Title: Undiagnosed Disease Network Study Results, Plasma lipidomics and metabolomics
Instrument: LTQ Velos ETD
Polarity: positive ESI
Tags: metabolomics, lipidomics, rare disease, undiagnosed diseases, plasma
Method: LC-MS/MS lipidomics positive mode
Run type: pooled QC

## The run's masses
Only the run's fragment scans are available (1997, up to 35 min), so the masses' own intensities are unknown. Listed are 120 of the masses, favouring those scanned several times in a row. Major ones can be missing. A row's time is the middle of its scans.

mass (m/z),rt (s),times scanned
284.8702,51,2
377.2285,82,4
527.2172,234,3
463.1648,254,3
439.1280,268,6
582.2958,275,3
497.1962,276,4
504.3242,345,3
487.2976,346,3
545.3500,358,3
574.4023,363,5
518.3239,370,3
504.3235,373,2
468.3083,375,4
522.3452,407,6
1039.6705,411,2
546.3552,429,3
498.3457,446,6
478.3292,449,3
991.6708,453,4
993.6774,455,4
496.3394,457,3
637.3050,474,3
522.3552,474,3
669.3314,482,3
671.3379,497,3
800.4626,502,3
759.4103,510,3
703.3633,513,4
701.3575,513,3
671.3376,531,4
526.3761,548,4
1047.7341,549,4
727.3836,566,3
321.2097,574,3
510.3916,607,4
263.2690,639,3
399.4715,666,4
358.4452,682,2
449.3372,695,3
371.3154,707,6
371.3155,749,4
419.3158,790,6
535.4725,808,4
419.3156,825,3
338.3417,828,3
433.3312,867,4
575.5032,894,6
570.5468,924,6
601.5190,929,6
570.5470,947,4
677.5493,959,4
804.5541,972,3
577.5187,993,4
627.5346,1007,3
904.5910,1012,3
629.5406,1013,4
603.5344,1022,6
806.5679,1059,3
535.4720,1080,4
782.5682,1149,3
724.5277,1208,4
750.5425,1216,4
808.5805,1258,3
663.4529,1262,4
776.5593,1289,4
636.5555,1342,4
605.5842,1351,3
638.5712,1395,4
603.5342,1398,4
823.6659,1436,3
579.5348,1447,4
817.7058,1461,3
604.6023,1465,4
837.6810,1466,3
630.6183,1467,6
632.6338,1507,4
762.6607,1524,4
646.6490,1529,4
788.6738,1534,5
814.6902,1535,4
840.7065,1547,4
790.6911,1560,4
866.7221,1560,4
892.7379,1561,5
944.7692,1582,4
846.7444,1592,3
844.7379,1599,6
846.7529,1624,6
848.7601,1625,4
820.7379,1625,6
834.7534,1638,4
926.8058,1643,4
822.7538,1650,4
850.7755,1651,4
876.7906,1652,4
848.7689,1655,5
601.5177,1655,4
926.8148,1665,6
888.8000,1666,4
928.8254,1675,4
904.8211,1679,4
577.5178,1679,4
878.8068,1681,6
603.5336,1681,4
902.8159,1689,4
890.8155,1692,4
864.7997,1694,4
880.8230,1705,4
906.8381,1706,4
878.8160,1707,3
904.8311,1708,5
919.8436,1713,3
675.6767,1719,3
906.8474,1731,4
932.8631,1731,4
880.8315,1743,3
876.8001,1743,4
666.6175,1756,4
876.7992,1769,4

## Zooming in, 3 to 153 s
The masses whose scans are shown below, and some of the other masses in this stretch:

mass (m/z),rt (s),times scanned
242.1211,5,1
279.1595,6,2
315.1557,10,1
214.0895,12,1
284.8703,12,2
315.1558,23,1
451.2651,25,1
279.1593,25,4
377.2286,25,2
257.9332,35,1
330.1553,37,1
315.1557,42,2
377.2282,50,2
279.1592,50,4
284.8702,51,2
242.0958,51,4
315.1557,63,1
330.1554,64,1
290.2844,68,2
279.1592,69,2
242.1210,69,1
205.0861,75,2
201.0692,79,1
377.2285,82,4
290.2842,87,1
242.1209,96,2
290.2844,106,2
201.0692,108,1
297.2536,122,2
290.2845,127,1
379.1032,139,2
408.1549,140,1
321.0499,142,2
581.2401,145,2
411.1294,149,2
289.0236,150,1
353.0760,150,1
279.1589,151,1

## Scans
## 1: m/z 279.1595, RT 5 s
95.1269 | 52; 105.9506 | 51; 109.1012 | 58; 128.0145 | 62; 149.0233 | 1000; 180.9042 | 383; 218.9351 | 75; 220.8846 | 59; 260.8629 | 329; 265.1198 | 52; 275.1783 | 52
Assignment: C16H23O4+; most likely C16H22O4 as [M+H]+. No structure assigned. Likely class: Benzene and substituted derivatives.
Peaks: 109.1012 C8H13+ | 149.0233 C8H5O3+

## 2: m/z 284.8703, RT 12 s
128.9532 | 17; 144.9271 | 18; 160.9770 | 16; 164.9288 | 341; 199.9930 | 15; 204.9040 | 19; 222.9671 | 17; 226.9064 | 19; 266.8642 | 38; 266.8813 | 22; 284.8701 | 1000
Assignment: Likely inorganic or metal-containing ion.

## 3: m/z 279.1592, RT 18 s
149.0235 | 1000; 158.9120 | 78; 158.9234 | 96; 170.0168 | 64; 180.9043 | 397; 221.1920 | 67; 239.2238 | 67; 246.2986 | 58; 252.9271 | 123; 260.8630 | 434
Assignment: C16H23O4+; most likely C16H22O4 as [M+H]+. No structure assigned. Likely class: Benzene and substituted derivatives. A better scan would help confirm this.
Candidates for C16H22O4 [M+H]+, with the chance of each: Dibutyl phthalate, CCCCOC(=O)c1ccccc1C(=O)OCCCC, p=29% | Diisobutyl phthalate, CC(C)COC(=O)c1ccccc1C(=O)OCC(C)C, p=9% | MEHP, CCCCC(CC)COC(=O)c1ccccc1C(=O)O, p=6% | Octyl hydrogen phthalate, CCCCCCCCOC(=O)c1ccccc1C(=O)O, p=4% | none of these, p=52%
Peaks: 149.0235 C8H5O3+

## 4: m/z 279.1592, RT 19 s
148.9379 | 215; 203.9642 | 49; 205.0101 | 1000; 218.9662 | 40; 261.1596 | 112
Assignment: Best ion formula, uncertain: C16H23O4+. A better scan would help confirm this. Much of the strong signal is not assigned to this ion.

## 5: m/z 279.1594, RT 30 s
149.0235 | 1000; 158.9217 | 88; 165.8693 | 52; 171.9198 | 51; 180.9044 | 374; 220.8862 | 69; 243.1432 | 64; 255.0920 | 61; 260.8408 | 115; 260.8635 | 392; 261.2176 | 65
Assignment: Best ion formula, uncertain: C16H23O4+. A better scan would help confirm this.
Peaks: 149.0235 C8H5O3+

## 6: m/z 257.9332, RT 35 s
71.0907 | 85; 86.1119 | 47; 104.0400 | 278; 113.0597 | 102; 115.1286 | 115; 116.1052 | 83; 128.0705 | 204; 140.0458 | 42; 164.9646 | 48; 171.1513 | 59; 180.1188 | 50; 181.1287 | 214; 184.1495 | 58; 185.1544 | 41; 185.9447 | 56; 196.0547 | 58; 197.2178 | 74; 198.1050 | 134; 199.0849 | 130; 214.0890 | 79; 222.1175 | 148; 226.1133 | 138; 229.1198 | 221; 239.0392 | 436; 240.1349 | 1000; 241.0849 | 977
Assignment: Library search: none. Formula: undetermined.

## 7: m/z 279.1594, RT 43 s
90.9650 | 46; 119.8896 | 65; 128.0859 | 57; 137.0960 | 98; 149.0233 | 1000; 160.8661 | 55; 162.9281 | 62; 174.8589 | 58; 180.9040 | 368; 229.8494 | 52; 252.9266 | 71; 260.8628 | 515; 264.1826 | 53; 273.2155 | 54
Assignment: C16H23O4+; most likely C16H22O4 as [M+H]+. No structure assigned. Likely class: Benzene and substituted derivatives. A better scan would help confirm this.
Candidates for C16H22O4 [M+H]+, with the chance of each: Dibutyl phthalate, CCCCOC(=O)c1ccccc1C(=O)OCCCC, p=29% | Diisobutyl phthalate, CC(C)COC(=O)c1ccccc1C(=O)OCC(C)C, p=9% | MEHP, CCCCC(CC)COC(=O)c1ccccc1C(=O)O, p=6% | Octyl hydrogen phthalate, CCCCCCCCOC(=O)c1ccccc1C(=O)O, p=4% | none of these, p=52%
Peaks: 137.0960 C9H13O+ | 149.0233 C8H5O3+

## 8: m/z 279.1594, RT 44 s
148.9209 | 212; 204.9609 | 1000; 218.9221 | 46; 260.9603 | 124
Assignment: Best ion formula, uncertain: C16H23O4+. A better scan would help confirm this. Much of the strong signal is not assigned to this ion.

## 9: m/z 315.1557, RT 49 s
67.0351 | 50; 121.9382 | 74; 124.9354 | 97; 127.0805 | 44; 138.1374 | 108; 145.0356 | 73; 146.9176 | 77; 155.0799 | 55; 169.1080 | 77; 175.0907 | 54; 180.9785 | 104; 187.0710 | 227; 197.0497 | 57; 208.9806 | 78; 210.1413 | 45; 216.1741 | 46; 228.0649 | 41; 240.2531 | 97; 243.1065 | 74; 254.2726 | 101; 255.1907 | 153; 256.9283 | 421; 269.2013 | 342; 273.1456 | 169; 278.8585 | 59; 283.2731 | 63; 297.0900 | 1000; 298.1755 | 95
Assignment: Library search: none. Formula: undetermined. Precursor loses C2H2O to 273.1456. Fragments with one fitting formula: 169.1080 C7H13N4O+.

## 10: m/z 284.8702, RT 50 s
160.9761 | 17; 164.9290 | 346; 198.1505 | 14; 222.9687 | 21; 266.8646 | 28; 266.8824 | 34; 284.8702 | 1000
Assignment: Likely inorganic or metal-containing ion.

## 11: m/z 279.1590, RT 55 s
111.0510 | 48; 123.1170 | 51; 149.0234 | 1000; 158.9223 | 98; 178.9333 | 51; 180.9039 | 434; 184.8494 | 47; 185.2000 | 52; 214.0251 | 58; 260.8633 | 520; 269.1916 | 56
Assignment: C16H23O4+; most likely C16H22O4 as [M+H]+. No structure assigned. Likely class: Benzene and substituted derivatives. A better scan would help confirm this.
Peaks: 123.1170 C9H15+ | 149.0234 C8H5O3+

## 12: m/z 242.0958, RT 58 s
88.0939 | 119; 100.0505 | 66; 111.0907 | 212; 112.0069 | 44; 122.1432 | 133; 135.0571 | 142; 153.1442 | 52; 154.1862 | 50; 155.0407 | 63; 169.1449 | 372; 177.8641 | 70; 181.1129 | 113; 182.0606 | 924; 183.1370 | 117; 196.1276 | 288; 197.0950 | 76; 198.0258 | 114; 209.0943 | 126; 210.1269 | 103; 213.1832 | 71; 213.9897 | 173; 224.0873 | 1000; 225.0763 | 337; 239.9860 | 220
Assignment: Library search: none. Formula: undetermined. Fragments with one fitting formula: 100.0505 C3H6N3O+.

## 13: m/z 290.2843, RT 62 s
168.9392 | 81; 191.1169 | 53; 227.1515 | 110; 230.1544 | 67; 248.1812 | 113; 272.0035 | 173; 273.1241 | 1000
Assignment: Ion formula C20H36N+; adduct and structure open. A better scan would help confirm this. Much of the strong signal is not assigned to this ion.

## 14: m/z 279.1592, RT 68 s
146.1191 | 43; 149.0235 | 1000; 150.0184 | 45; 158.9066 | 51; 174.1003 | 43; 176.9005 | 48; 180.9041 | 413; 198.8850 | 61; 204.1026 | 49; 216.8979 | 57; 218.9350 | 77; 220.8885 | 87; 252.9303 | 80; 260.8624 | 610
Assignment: Ion formula C16H23O4+; adduct and structure open. A better scan would help confirm this.

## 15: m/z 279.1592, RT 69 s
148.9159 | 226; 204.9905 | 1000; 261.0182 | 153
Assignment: Ion formula C16H23O4+; adduct and structure open. A better scan would help confirm this. Much of the strong signal is not assigned to this ion.

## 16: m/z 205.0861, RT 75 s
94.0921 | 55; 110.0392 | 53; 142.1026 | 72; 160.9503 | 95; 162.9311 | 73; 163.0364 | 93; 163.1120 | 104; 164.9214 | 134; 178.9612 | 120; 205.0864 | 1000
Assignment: Best ion formula, uncertain: C12H13O3+. A better scan would help confirm this.

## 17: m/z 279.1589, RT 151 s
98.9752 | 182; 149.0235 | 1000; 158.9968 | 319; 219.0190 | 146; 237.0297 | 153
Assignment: C16H23O4+; most likely C16H22O4 as [M+H]+. No structure assigned. Likely class: Benzene and substituted derivatives.
Candidates for C16H22O4 [M+H]+, with the chance of each: Dibutyl phthalate, CCCCOC(=O)c1ccccc1C(=O)OCCCC, p=24% | Diisobutyl phthalate, CC(C)COC(=O)c1ccccc1C(=O)OCC(C)C, p=8% | Octyl hydrogen phthalate, CCCCCCCCOC(=O)c1ccccc1C(=O)O, p=4% | MEHP, CCCCC(CC)COC(=O)c1ccccc1C(=O)O, p=4% | none of these, p=60%
Peaks: 149.0235 C8H5O3+

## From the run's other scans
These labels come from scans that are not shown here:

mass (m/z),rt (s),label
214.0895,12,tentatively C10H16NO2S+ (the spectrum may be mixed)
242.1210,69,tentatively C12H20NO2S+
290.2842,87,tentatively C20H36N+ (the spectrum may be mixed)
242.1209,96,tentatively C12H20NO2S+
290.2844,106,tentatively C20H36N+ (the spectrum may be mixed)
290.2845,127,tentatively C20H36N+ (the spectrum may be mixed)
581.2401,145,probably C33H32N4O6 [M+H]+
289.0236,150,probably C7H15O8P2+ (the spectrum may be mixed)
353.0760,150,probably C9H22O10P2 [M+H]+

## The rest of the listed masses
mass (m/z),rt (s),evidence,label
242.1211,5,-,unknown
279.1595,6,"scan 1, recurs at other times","probably C16H22O4 [M+H]+ (perhaps background, or a peak's tail)"
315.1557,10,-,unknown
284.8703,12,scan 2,probably an inorganic or metal-containing ion
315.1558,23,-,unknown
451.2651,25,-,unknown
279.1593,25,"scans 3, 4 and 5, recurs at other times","probably C16H22O4 [M+H]+ (perhaps background, or a peak's tail)"
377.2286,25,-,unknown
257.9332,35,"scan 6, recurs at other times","unknown (perhaps background, or a peak's tail)"
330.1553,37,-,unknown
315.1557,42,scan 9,unknown
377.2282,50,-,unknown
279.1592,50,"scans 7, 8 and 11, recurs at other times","probably C16H22O4 [M+H]+ (perhaps background, or a peak's tail)"
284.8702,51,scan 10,probably an inorganic or metal-containing ion
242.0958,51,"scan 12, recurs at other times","unknown (perhaps background, or a peak's tail)"
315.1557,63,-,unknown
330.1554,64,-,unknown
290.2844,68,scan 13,probably C20H36N+ (the spectrum may be mixed)
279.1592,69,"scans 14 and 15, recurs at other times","probably C16H23O4+ (perhaps background, or a peak's tail)"
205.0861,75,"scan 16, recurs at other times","tentatively C12H13O3+ (perhaps background, or a peak's tail)"
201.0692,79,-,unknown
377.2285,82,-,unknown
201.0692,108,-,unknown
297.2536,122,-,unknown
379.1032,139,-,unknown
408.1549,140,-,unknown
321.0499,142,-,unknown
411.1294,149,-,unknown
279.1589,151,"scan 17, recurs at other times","probably C16H22O4 [M+H]+ (perhaps background, or a peak's tail)"